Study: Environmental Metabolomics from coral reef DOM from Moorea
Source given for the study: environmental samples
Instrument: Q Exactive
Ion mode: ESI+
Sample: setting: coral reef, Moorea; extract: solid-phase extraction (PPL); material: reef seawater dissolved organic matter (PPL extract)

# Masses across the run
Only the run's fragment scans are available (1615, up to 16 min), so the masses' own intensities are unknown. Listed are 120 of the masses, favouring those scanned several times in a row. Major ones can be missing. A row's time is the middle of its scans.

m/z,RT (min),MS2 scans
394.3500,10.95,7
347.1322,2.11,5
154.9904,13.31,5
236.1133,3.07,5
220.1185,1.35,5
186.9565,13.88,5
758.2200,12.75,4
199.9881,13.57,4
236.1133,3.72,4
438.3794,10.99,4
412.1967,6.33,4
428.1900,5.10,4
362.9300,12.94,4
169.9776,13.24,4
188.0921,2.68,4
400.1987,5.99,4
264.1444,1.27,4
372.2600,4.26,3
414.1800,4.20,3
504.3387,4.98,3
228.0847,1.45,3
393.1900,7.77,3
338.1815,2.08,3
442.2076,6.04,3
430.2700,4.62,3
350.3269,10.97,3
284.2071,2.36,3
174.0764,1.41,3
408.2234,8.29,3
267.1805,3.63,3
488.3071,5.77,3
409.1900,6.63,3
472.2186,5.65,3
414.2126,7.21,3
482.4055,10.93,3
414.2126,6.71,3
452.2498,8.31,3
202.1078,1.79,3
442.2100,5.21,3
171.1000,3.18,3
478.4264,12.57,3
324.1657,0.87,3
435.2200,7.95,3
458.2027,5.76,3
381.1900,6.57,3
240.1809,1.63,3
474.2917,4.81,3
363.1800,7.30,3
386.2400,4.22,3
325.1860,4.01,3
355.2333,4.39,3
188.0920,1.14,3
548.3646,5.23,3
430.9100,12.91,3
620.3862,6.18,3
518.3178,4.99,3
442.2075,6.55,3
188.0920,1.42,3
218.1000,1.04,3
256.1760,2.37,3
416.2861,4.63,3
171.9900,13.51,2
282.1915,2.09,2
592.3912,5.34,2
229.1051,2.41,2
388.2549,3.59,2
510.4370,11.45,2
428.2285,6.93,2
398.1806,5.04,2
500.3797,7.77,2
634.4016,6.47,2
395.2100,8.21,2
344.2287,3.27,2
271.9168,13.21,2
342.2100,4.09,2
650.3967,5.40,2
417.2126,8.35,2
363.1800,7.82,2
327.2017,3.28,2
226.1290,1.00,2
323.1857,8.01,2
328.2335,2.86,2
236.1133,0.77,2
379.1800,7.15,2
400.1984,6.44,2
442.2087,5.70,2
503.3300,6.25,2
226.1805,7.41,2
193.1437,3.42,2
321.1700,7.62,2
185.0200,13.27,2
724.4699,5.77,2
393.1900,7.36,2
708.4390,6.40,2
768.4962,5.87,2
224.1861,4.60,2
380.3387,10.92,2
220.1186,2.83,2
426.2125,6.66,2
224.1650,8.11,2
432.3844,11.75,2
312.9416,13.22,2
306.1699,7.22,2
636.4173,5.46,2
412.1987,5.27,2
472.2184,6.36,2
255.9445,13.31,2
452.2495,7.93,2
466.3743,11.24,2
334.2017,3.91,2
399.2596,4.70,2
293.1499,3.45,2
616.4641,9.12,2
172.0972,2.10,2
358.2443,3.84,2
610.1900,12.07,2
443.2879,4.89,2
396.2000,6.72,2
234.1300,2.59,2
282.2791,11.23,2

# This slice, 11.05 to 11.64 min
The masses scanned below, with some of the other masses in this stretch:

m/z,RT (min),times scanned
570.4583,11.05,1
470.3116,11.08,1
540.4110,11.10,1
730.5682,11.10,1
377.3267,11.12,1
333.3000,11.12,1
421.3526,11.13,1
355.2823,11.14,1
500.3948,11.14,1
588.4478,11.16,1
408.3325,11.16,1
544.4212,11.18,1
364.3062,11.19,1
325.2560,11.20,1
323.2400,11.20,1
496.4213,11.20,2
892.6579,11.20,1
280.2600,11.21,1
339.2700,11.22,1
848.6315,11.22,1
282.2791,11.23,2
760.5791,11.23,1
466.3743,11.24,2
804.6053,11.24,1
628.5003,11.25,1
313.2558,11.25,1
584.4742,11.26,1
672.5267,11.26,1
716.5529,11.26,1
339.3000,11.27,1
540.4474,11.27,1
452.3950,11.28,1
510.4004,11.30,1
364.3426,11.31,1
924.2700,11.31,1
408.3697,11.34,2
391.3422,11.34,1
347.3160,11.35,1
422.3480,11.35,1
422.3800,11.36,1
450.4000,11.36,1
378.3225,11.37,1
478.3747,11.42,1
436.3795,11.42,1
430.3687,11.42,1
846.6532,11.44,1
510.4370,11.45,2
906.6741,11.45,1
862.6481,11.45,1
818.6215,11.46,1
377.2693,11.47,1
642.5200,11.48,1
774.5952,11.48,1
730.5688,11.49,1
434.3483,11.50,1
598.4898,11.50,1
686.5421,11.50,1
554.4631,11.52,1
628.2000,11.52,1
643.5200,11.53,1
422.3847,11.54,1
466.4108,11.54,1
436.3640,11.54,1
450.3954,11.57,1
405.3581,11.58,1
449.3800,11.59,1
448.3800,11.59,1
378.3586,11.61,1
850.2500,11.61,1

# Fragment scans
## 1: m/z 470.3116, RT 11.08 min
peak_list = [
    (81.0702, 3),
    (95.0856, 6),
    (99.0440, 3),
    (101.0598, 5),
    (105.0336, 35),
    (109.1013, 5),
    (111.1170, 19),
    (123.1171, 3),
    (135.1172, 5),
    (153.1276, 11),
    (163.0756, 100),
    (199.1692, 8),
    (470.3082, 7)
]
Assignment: Best ion formula, uncertain: C25H44NO7+. Another ion of the same compound would help confirm this.
Assigned peaks: 95.0856 C7H11+; 101.0598 C5H9O2+; 105.0336 C7H5O+; 109.1013 C8H13+; 111.1170 C8H15+; 135.1172 C10H15+; 153.1276 C10H17O+; 163.0756 C10H11O2+; 199.1692 C12H23O2+; 470.3082 C25H44NO7+ precursor

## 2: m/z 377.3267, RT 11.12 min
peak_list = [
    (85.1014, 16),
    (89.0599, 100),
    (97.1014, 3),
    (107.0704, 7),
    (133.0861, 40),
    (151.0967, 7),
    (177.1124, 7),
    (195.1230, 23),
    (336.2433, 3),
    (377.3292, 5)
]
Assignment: Composition C21H45O5+; not identified further. Class: Organooxygen compounds.
Assigned peaks: 85.1014 C6H13+; 107.0704 C4H11O3+; 151.0967 C6H15O4+; 195.1230 C8H19O5+ loss of C13H26; 377.3292 C21H45O5+ precursor

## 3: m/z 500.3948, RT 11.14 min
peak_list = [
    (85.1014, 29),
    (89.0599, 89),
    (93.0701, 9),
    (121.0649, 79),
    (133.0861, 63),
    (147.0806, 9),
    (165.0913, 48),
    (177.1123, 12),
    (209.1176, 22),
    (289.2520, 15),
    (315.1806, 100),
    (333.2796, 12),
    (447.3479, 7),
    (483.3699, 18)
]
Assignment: Ion C28H54NO6+, likely [M+NH4]+ of C28H50O6; structure open.
Assigned peaks: 85.1014 C6H13+; 93.0701 C7H9+; 121.0649 C8H9O+; 147.0806 C10H11O+; 165.0913 C10H13O2+; 209.1176 C12H17O3+; 315.1806 C16H27O6+ loss of C12H27N; 447.3479 C28H47O4+ loss of 2 H2O + NH3; 483.3699 C28H51O6+ loss of NH3

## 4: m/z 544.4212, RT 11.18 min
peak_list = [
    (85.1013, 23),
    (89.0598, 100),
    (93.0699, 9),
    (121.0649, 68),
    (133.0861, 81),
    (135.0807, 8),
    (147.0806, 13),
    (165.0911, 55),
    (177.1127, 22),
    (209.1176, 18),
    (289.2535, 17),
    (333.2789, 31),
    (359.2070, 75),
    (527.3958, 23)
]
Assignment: Ion C30H58NO7+, likely [M+NH4]+ of C30H54O7; structure open. Class: Benzene and substituted derivatives.
Assigned peaks: 85.1013 C6H13+; 93.0699 C7H9+; 121.0649 C8H9O+; 135.0807 C9H11O+; 147.0806 C10H11O+; 165.0911 C10H13O2+; 209.1176 C12H17O3+; 289.2535 C20H33O+; 359.2070 C18H31O7+ loss of C12H27N; 527.3958 C30H55O7+ loss of NH3

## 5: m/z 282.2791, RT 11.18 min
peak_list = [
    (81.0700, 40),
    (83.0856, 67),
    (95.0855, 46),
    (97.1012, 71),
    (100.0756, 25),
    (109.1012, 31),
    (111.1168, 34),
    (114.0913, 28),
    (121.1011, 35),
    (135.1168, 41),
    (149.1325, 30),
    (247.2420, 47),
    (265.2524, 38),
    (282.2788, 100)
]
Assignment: Composition C18H36NO+; not identified further. Class: Fatty Acyls.
Assigned peaks: 81.0700 C6H9+; 83.0856 C6H11+ loss of C12H25NO; 95.0855 C7H11+ loss of C11H25NO; 97.1012 C7H13+ loss of C11H23NO; 100.0756 C5H10NO+ loss of C13H26; 109.1012 C8H13+ loss of C10H23NO; 111.1168 C8H15+ loss of C10H21NO; 114.0913 C6H12NO+ loss of C12H24; 121.1011 C9H13+; 135.1168 C10H15+; 149.1325 C11H17+; 247.2420 C18H31+ loss of H2O + NH3; 265.2524 C18H33O+ loss of NH3; 282.2788 C18H36NO+ precursor

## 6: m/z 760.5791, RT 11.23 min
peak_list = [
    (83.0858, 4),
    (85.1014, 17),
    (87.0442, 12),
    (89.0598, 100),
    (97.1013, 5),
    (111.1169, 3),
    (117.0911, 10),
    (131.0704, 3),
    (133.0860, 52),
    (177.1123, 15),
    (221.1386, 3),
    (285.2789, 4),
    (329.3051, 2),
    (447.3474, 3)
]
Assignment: Ion C38H82NO13+, likely [M+NH4]+ of C38H78O13; structure open. Class: Organooxygen compounds.
Assigned peaks: 85.1014 C6H13+; 87.0442 C4H7O2+; 89.0598 C4H9O2+; 97.1013 C7H13+; 117.0911 C6H13O2+; 133.0860 C6H13O3+; 177.1123 C8H17O4+

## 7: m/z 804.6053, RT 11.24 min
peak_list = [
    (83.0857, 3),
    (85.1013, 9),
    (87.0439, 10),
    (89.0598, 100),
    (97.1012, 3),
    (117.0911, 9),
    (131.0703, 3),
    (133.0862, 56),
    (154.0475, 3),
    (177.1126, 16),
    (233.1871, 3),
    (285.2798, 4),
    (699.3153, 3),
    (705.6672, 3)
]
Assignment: Ion C40H86NO14+, likely [M+NH4]+ of C40H82O14; structure open. Class: Organooxygen compounds.
Assigned peaks: 85.1013 C6H13+; 87.0439 C4H7O2+; 89.0598 C4H9O2+; 117.0911 C6H13O2+; 133.0862 C6H13O3+; 177.1126 C8H17O4+
Candidates for C40H82O14 [M+NH4]+, with the chance of each: CCCCCCCCCCCCCCOCCOCCOCCOCCOCCOCCOCCOCCOCCOCCOCCOCCOCCO: 0.49; not listed: 0.51

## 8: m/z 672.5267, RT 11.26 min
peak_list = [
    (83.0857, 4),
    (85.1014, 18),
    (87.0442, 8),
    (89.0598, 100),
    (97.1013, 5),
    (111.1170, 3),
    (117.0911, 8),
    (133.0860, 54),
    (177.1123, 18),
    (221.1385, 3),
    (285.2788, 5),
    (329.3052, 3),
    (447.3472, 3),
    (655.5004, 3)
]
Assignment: Ion C34H74NO11+, likely [M+NH4]+ of C34H70O11; structure open. Class: Organooxygen compounds.
Assigned peaks: 83.0857 C6H11+; 85.1014 C6H13+; 87.0442 C4H7O2+; 89.0598 C4H9O2+; 97.1013 C7H13+; 117.0911 C6H13O2+; 133.0860 C6H13O3+; 177.1123 C8H17O4+; 285.2788 C18H37O2+
Candidates for C34H70O11 [M+NH4]+, with the chance of each: CCCCCCCCCCCCCCOCCOCCOCCOCCOCCOCCOCCOCCOCCOCCO: 0.50; not listed: 0.50

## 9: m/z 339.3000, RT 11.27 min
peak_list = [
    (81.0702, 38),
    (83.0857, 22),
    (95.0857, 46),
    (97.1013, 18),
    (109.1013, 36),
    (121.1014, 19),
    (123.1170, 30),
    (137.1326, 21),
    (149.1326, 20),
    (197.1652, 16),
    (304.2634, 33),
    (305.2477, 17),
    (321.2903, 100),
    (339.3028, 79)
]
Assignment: Ion C20H39N2O2+, likely [M+H]+ of C20H38N2O2; structure open.
Assigned peaks: 81.0702 C6H9+; 83.0857 C6H11+; 95.0857 C7H11+; 97.1013 C7H13+; 109.1013 C8H13+; 121.1014 C9H13+; 123.1170 C9H15+; 137.1326 C10H17+; 149.1326 C11H17+ loss of C9H22N2O2; 197.1652 C11H21N2O+ loss of C9H18O; 304.2634 C20H34NO+ loss of H2O + NH3; 321.2903 C20H37N2O+ loss of H2O; 339.3028 C20H39N2O2+ precursor

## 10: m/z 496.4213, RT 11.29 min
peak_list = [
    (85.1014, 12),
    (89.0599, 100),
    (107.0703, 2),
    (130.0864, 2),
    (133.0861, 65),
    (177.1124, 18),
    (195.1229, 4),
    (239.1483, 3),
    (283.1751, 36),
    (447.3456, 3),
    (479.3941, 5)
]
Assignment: Ion C26H58NO7+, likely [M+NH4]+ of C26H54O7; structure open. Class: Organooxygen compounds.
Assigned peaks: 85.1014 C6H13+; 195.1229 C8H19O5+; 283.1751 C12H27O7+; 479.3941 C26H55O7+ loss of NH3

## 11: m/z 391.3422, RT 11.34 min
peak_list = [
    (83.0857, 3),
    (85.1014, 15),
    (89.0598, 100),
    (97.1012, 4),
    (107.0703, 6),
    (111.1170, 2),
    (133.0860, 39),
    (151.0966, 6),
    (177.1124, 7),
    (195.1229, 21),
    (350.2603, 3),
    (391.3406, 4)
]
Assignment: Composition C22H47O5+; not identified further. Class: Organooxygen compounds.
Assigned peaks: 85.1014 C6H13+; 107.0703 C4H11O3+; 151.0966 C6H15O4+; 195.1229 C8H19O5+ loss of C14H28; 391.3406 C22H47O5+ precursor

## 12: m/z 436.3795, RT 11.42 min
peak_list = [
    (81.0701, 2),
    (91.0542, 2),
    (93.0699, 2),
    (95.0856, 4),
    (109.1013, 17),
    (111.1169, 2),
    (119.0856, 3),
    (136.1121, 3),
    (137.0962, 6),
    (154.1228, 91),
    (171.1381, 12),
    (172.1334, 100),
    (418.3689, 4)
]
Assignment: Ion C27H50NO3+, likely [M+H]+ of C27H49NO3; structure open.
Assigned peaks: 95.0856 C7H11+; 109.1013 C8H13+; 137.0962 C9H13O+; 154.1228 C9H16NO+; 171.1381 C10H19O2+; 172.1334 C9H18NO2+

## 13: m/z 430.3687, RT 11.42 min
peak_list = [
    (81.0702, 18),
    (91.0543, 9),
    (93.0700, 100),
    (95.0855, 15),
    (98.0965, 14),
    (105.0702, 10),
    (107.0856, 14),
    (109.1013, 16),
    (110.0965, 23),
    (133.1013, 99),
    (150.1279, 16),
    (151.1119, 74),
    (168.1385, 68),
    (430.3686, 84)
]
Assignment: Composition C28H48NO2+; not identified further.
Assigned peaks: 81.0702 C6H9+; 91.0543 C7H7+; 93.0700 C7H9+; 95.0855 C7H11+; 98.0965 C6H12N+; 105.0702 C8H9+; 107.0856 C8H11+; 109.1013 C8H13+; 110.0965 C7H12N+; 133.1013 C10H13+; 150.1279 C10H16N+; 151.1119 C10H15O+; 168.1385 C10H18NO+; 430.3686 C28H48NO2+ precursor

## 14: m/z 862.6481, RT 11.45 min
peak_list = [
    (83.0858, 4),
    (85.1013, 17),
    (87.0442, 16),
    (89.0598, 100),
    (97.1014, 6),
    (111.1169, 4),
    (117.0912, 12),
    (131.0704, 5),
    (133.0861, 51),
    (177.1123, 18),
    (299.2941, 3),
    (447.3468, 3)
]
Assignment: Ion C43H92NO15+, likely [M+NH4]+ of C43H88O15; structure open. Class: Organooxygen compounds.
Assigned peaks: 83.0858 C6H11+; 85.1013 C6H13+; 87.0442 C4H7O2+; 89.0598 C4H9O2+; 97.1014 C7H13+; 117.0912 C6H13O2+; 131.0704 C6H11O3+; 133.0861 C6H13O3+; 177.1123 C8H17O4+

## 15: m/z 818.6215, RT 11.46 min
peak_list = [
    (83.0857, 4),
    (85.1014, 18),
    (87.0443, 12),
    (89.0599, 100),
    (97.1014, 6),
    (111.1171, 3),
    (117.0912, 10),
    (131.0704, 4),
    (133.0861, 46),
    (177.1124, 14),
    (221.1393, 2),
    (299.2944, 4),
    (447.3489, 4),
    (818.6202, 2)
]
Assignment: Tentatively CCCCCCCCCCCCCCCOCCOCCOCCOCCOCCOCCOCCOCCOCCOCCOCCOCCOCCO or a related isomer (C41H84O14, [M+NH4]+).
Assigned peaks: 83.0857 C6H11+; 85.1014 C6H13+; 87.0443 C4H7O2+; 89.0599 C4H9O2+; 97.1014 C7H13+; 117.0912 C6H13O2+; 133.0861 C6H13O3+; 177.1124 C8H17O4+; 818.6202 C41H88NO14+ precursor

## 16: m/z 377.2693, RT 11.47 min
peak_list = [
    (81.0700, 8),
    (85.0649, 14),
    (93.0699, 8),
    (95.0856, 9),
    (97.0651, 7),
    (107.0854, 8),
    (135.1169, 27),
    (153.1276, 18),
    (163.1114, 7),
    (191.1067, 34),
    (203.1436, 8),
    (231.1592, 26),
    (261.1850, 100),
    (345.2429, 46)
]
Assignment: Composition C23H37O4+; not identified further.
Assigned peaks: 81.0700 C6H9+; 85.0649 C5H9O+; 93.0699 C7H9+; 95.0856 C7H11+; 97.0651 C6H9O+; 107.0854 C8H11+; 135.1169 C10H15+; 153.1276 C10H17O+; 163.1114 C11H15O+; 191.1067 C12H15O2+ loss of C11H22O2; 203.1436 C14H19O+ loss of C9H18O3; 231.1592 C12H23O4+ loss of C11H14; 261.1850 C17H25O2+ loss of C6H12O2; 345.2429 C22H33O3+ loss of CH4O

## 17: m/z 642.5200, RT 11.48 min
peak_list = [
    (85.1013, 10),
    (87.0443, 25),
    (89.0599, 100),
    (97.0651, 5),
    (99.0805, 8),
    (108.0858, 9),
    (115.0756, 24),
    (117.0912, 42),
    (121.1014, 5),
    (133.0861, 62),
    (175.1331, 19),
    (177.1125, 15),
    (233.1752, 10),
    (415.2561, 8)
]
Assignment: Low-mass fragments fit 133.0861 C6H13O3+, 121.1014 C9H13+, 117.0912 C6H13O2+, 115.0756 C6H11O2+, 99.0805 C6H11O+, 89.0599 C4H9O2+, 87.0443 C4H7O2+, 85.1013 C6H13+.

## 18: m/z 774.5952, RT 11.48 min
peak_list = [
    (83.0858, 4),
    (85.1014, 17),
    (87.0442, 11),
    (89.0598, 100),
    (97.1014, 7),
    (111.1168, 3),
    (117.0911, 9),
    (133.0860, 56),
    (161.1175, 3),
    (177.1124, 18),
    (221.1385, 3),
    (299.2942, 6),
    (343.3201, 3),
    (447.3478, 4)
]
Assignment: Ion C39H84NO13+, likely [M+NH4]+ of C39H80O13; structure open. Class: Organooxygen compounds.
Assigned peaks: 85.1014 C6H13+; 87.0442 C4H7O2+; 89.0598 C4H9O2+; 97.1014 C7H13+; 117.0911 C6H13O2+; 133.0860 C6H13O3+; 177.1124 C8H17O4+; 299.2942 C19H39O2+
Candidates for C39H80O13 [M+NH4]+, with the chance of each: CCCCCCCCCCCCCCCOCCOCCOCCOCCOCCOCCOCCOCCOCCOCCOCCOCCO: 0.49; not listed: 0.51

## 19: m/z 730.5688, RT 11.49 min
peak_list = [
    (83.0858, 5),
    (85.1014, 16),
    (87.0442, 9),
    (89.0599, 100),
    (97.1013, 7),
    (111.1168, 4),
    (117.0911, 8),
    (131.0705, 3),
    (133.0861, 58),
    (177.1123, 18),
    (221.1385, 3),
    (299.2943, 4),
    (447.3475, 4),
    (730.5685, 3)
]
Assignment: Tentatively CCCCCCCCCCCCCCCOCCOCCOCCOCCOCCOCCOCCOCCOCCOCCOCCO or a related isomer (C37H76O12, [M+NH4]+). Class: Organooxygen compounds.
Assigned peaks: 83.0858 C6H11+; 85.1014 C6H13+; 87.0442 C4H7O2+; 89.0599 C4H9O2+; 97.1013 C7H13+; 117.0911 C6H13O2+; 133.0861 C6H13O3+; 177.1123 C8H17O4+; 299.2943 C19H39O2+; 730.5685 C37H80NO12+ precursor
Candidates for C37H76O12 [M+NH4]+, with the chance of each: CCCCCCCCCCCCCCCOCCOCCOCCOCCOCCOCCOCCOCCOCCOCCOCCO: 0.41; not listed: 0.59

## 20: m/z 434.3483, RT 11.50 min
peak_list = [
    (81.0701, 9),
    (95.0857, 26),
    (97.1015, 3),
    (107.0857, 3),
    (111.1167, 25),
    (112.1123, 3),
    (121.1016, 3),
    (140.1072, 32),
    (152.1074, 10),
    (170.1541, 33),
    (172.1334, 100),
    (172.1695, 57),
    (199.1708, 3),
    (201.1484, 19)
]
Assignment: Best ion formula, uncertain: C23H48NO6+. This scan alone may not settle the call.
Assigned peaks: 81.0701 C6H9+; 95.0857 C7H11+; 111.1167 C8H15+; 152.1074 C9H14NO+; 170.1541 C10H20NO+; 172.1334 C9H18NO2+; 172.1695 C10H22NO+; 201.1484 C11H21O3+

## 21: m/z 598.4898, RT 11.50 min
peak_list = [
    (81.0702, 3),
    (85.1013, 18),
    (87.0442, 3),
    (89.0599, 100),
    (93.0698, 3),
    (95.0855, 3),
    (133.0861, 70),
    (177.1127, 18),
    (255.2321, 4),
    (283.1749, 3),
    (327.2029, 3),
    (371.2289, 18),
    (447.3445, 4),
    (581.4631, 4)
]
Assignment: Tentatively CCCCCCCCCCCCCCCOCCOCCOCCOCCOCCOCCOCCOCCO or a related isomer (C31H64O9, [M+NH4]+). Class: Organooxygen compounds.
Assigned peaks: 85.1013 C6H13+; 255.2321 C16H31O2+; 371.2289 C16H35O9+

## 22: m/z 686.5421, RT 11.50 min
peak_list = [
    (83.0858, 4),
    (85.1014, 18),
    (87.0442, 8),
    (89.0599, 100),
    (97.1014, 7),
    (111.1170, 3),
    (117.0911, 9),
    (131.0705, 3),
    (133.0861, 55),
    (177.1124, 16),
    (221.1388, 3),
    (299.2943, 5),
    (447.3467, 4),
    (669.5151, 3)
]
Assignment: Tentatively CCCCCCCCCCCCCCCOCCOCCOCCOCCOCCOCCOCCOCCOCCOCCO or a related isomer (C35H72O11, [M+NH4]+). Class: Organooxygen compounds.
Assigned peaks: 83.0858 C6H11+; 85.1014 C6H13+; 87.0442 C4H7O2+; 89.0599 C4H9O2+; 97.1014 C7H13+; 117.0911 C6H13O2+; 133.0861 C6H13O3+; 177.1124 C8H17O4+; 299.2943 C19H39O2+

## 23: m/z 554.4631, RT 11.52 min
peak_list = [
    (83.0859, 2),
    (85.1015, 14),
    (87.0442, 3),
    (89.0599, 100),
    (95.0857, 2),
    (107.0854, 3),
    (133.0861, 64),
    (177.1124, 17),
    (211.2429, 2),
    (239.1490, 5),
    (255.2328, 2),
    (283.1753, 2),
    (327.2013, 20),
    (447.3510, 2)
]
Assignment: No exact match. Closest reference: Polidocanol, CCCCCCCCCCCCOCCOCCOCCOCCOCCOCCOCCOCCOCCO ([M+NH4]+ 600.4681), shifted by -46.0055 (-CH2O2). Likely C29H60O8, observed as [M+NH4]+. The scaffold is a hypothesis.
Assigned peaks: 83.0859 C6H11+; 85.1015 C6H13+; 87.0442 C4H7O2+; 211.2429 C15H31+; 239.1490 C10H23O6+; 283.1753 C12H27O7+; 327.2013 C14H31O8+

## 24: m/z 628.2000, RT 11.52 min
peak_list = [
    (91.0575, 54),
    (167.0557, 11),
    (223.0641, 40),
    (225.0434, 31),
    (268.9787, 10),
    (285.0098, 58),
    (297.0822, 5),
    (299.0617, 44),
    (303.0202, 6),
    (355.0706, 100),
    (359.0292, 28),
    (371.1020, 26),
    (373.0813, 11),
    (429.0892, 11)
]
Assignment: Reads as siloxane background ion.

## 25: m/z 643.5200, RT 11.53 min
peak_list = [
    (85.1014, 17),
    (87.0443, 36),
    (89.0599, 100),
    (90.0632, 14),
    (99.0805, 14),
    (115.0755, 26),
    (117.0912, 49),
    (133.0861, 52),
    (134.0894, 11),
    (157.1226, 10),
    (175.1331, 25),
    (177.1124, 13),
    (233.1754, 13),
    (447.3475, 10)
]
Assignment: Ion C33H72NO10+, likely [M+NH4]+ of C33H68O10; structure open. Class: Organooxygen compounds. What was isolated is the M+1 isotope of that ion.

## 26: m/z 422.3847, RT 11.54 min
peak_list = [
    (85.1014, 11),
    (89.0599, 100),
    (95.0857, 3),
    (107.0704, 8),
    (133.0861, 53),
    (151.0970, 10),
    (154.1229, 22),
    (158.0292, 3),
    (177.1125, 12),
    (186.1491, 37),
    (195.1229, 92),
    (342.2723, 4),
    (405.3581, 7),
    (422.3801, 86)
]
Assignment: Low-mass fragments fit 154.1229 C9H16NO+, 151.0970 C6H15O4+, 133.0861 C6H13O3+, 107.0704 C4H11O3+, 89.0599 C4H9O2+, 85.1014 C6H13+.

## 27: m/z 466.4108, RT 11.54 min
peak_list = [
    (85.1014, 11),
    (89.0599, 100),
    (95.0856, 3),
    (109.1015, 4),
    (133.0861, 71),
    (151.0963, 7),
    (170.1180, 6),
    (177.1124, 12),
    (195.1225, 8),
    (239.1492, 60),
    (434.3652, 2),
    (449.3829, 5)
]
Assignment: Tentatively CCCCCCCCCCCCCCCOCCOCCOCCOCCOCCO or a related isomer (C25H52O6, [M+NH4]+). Class: Organooxygen compounds.
Assigned peaks: 85.1014 C6H13+; 151.0963 C6H15O4+; 170.1180 C9H16NO2+; 195.1225 C8H19O5+; 239.1492 C10H23O6+; 449.3829 C25H53O6+ loss of NH3

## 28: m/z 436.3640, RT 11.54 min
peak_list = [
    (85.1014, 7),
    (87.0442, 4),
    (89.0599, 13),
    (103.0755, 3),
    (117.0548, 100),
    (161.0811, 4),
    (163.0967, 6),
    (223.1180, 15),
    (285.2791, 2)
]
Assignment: Ion C23H50NO6+, likely [M+NH4]+ of C23H46O6; structure open.
Assigned peaks: 85.1014 C6H13+; 87.0442 C4H7O2+; 117.0548 C5H9O3+; 163.0967 C7H15O4+; 223.1180 C9H19O6+
Candidates for C23H46O6 [M+NH4]+, with the chance of each: CCCCCCCCCCCCCCOCCOCCOCCOCC(=O)OC (in silico): 0.20; not listed: 0.80

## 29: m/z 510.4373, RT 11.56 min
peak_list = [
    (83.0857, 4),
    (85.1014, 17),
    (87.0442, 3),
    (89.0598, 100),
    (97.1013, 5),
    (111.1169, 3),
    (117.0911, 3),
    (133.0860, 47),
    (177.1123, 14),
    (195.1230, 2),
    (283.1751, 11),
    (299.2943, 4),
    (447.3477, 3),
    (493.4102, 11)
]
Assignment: Tentatively CCCCCCCCCCCCCCCOCCOCCOCCOCCOCCOCCO or a related isomer (C27H56O7, [M+NH4]+). Class: Organooxygen compounds.
Assigned peaks: 85.1014 C6H13+; 97.1013 C7H13+; 283.1751 C12H27O7+; 493.4102 C27H57O7+ loss of NH3

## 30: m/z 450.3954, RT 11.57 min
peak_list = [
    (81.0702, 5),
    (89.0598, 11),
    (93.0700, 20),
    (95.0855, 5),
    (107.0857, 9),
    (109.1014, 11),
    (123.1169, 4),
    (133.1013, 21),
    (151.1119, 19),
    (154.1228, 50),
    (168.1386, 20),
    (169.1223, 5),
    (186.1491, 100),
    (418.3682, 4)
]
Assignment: Ion C28H52NO3+, likely [M+H]+ of C28H51NO3; structure open.
Assigned peaks: 81.0702 C6H9+; 93.0700 C7H9+; 95.0855 C7H11+; 107.0857 C8H11+; 109.1014 C8H13+; 123.1169 C9H15+; 133.1013 C10H13+; 151.1119 C10H15O+; 154.1228 C9H16NO+; 168.1386 C10H18NO+; 169.1223 C10H17O2+; 186.1491 C10H20NO2+; 418.3682 C27H48NO2+ loss of CH4O

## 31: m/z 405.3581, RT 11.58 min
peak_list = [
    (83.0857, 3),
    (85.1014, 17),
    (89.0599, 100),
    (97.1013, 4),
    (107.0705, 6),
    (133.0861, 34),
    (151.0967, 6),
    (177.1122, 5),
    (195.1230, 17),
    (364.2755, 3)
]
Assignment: Tentatively 2-[2-[2-(2-pentadecoxyethoxy)ethoxy]ethoxy]ethanol, CCCCCCCCCCCCCCCOCCOCCOCCOCCO or a related isomer (C23H48O5, [M+H]+). Class: Organooxygen compounds.
Assigned peaks: 85.1014 C6H13+; 107.0705 C4H11O3+; 151.0967 C6H15O4+; 195.1230 C8H19O5+

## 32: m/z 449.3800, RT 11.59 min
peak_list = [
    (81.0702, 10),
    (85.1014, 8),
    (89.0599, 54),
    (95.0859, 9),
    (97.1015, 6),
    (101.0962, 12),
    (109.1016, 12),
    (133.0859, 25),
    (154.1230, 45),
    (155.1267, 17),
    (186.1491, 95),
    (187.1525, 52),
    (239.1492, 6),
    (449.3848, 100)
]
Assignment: Low-mass fragments fit 154.1230 C9H16NO+, 133.0859 C6H13O3+, 109.1016 C8H13+, 101.0962 C6H13O+, 97.1015 C7H13+, 95.0859 C7H11+, 89.0599 C4H9O2+, 85.1014 C6H13+, 81.0702 C6H9+.

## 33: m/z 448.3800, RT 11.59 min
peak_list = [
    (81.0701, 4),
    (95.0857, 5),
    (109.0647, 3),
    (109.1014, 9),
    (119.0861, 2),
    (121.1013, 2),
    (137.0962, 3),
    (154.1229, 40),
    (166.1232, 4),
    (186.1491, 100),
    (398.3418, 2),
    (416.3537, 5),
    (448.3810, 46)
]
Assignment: Best ion formula, uncertain: C28H50NO3+.
Assigned peaks: 81.0701 C6H9+; 95.0857 C7H11+; 109.1014 C8H13+; 154.1229 C9H16NO+; 186.1491 C10H20NO2+; 416.3537 C27H46NO2+ loss of CH4O; 448.3810 C28H50NO3+ precursor

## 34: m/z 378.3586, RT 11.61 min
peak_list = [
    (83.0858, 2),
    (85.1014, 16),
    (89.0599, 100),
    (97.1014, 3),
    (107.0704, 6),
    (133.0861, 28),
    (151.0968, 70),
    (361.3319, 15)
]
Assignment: Tentatively 2-[2-(2-pentadecoxyethoxy)ethoxy]ethanol, CCCCCCCCCCCCCCCOCCOCCOCCO or a related isomer (C21H44O4, [M+NH4]+). Class: Organooxygen compounds.
Assigned peaks: 85.1014 C6H13+; 107.0704 C4H11O3+; 151.0968 C6H15O4+; 361.3319 C21H45O4+ loss of NH3

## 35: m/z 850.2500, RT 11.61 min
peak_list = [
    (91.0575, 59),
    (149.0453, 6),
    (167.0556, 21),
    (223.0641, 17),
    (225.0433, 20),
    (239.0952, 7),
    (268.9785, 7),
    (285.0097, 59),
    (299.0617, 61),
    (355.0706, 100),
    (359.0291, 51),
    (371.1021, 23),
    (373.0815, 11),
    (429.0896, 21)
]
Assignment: Reads as siloxane background ion.

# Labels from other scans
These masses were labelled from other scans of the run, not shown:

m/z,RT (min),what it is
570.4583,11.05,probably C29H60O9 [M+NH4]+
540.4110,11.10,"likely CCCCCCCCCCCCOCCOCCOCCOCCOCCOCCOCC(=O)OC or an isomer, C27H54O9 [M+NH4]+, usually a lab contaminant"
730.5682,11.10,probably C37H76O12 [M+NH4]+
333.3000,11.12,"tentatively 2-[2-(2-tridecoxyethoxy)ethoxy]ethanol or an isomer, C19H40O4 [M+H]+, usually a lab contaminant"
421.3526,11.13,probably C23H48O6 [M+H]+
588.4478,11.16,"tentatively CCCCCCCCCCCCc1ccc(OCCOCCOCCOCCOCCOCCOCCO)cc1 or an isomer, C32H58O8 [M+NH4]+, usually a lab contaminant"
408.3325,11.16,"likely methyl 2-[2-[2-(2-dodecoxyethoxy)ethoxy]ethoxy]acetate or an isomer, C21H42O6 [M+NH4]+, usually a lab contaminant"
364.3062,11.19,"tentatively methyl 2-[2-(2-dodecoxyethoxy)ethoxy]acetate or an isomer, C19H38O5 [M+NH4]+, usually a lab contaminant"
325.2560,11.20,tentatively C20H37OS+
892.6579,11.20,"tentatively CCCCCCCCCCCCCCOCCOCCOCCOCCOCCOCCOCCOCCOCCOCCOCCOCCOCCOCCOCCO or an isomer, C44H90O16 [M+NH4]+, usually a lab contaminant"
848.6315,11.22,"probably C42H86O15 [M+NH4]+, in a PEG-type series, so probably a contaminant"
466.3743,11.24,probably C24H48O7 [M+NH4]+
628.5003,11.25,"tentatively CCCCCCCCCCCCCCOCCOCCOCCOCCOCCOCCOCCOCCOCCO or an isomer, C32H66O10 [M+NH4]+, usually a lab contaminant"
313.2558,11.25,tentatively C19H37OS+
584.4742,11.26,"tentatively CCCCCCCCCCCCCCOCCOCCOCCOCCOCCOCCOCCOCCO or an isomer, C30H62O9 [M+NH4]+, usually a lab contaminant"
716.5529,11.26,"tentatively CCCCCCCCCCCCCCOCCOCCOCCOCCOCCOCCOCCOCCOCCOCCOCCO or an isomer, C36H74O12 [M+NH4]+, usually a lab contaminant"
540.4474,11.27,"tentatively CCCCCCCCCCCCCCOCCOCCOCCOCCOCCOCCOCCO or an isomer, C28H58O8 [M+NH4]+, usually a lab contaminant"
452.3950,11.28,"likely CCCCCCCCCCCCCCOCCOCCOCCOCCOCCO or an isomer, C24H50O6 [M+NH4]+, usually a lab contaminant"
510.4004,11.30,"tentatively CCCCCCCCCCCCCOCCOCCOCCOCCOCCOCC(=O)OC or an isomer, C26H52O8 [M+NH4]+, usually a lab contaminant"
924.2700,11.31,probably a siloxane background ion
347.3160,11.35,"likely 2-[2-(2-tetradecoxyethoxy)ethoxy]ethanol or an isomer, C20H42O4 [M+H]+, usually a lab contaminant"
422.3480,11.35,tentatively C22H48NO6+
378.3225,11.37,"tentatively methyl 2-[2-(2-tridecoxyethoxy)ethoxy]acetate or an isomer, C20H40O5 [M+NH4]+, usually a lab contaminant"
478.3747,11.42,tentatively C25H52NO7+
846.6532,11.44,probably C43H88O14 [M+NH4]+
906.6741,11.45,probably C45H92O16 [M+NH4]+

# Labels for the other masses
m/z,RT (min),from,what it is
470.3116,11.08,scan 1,tentatively C25H44NO7+
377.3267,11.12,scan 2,C21H45O5+
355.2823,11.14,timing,"probably [M+Na]+ of the molecule that gives 333.3000 (tentatively 2-[2-(2-tridecoxyethoxy)ethoxy]ethanol or an isomer), usually a lab contaminant"
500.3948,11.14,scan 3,probably C28H50O6 [M+NH4]+
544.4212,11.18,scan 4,probably C30H54O7 [M+NH4]+
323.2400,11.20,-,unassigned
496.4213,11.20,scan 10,"probably C26H54O7 [M+NH4]+, in a PEG-type series, so probably a contaminant"
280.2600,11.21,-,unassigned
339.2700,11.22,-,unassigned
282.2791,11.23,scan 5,C18H36NO+
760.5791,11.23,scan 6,"probably C38H78O13 [M+NH4]+, in a PEG-type series, so probably a contaminant"
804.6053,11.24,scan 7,"probably C40H82O14 [M+NH4]+, in a PEG-type series, so probably a contaminant"
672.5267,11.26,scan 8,"probably C34H70O11 [M+NH4]+, in a PEG-type series, so probably a contaminant"
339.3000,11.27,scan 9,probably C20H38N2O2 [M+H]+
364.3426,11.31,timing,"probably [M+NH4]+ of the molecule that gives 347.3160 (likely 2-[2-(2-tetradecoxyethoxy)ethoxy]ethanol or an isomer), usually a lab contaminant"
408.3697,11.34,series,"probably an ethoxylated polymer, one of a series 44.026 Da apart in neutral mass"
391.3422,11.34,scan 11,C22H47O5+
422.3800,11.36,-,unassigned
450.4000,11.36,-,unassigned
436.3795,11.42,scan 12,probably C27H49NO3 [M+H]+
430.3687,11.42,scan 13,C28H48NO2+
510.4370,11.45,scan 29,"tentatively CCCCCCCCCCCCCCCOCCOCCOCCOCCOCCOCCO or an isomer, C27H56O7 [M+NH4]+, usually a lab contaminant"
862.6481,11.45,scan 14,probably C43H88O15 [M+NH4]+
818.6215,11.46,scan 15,"tentatively CCCCCCCCCCCCCCCOCCOCCOCCOCCOCCOCCOCCOCCOCCOCCOCCOCCOCCO or an isomer, C41H84O14 [M+NH4]+, usually a lab contaminant"
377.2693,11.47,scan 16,C23H37O4+
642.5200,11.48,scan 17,unassigned
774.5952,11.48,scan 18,probably C39H80O13 [M+NH4]+
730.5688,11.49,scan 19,"tentatively CCCCCCCCCCCCCCCOCCOCCOCCOCCOCCOCCOCCOCCOCCOCCOCCO or an isomer, C37H76O12 [M+NH4]+, usually a lab contaminant"
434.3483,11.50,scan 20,tentatively C23H48NO6+
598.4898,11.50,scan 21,"tentatively CCCCCCCCCCCCCCCOCCOCCOCCOCCOCCOCCOCCOCCO or an isomer, C31H64O9 [M+NH4]+, usually a lab contaminant"
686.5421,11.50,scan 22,"tentatively CCCCCCCCCCCCCCCOCCOCCOCCOCCOCCOCCOCCOCCOCCOCCO or an isomer, C35H72O11 [M+NH4]+, usually a lab contaminant"
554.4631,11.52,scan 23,"probably C29H60O8 [M+NH4]+, in a PEG-type series, so probably a contaminant"
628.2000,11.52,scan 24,probably a siloxane background ion
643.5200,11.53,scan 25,perhaps an isotope peak of C33H72NO10+
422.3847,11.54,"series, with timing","probably [M+NH4]+ of the molecule that gives 405.3581 (C23H48O5), usually a lab contaminant"
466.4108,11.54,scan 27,"tentatively CCCCCCCCCCCCCCCOCCOCCOCCOCCOCCO or an isomer, C25H52O6 [M+NH4]+, usually a lab contaminant"
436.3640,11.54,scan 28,probably C23H46O6 [M+NH4]+
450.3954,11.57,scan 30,probably C28H51NO3 [M+H]+
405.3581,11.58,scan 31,"tentatively 2-[2-[2-(2-pentadecoxyethoxy)ethoxy]ethoxy]ethanol or an isomer, C23H48O5 [M+H]+, usually a lab contaminant"
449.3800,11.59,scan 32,unassigned
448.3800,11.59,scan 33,tentatively C28H50NO3+
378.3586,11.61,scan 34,"tentatively 2-[2-(2-pentadecoxyethoxy)ethoxy]ethanol or an isomer, C21H44O4 [M+NH4]+, usually a lab contaminant"
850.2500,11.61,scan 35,probably a siloxane background ion

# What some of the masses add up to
- At 11.12 min, 2 masses probably come from one molecule, tentatively 2-[2-(2-tridecoxyethoxy)ethoxy]ethanol or an isomer (C19H40O4), usually a lab contaminant: 333.3000 [M+H]+ and 355.2823 [M+Na]+.
- At 11.35 min, 2 masses probably come from one molecule, likely 2-[2-(2-tetradecoxyethoxy)ethoxy]ethanol or an isomer (C20H42O4), usually a lab contaminant: 347.3160 [M+H]+ and 364.3426 [M+NH4]+.
- At 11.58 min, 2 masses probably come from one molecule, tentatively 2-[2-[2-(2-pentadecoxyethoxy)ethoxy]ethoxy]ethanol or an isomer (C23H48O5), usually a lab contaminant: 405.3581 [M+H]+ and 422.3847 [M+NH4]+.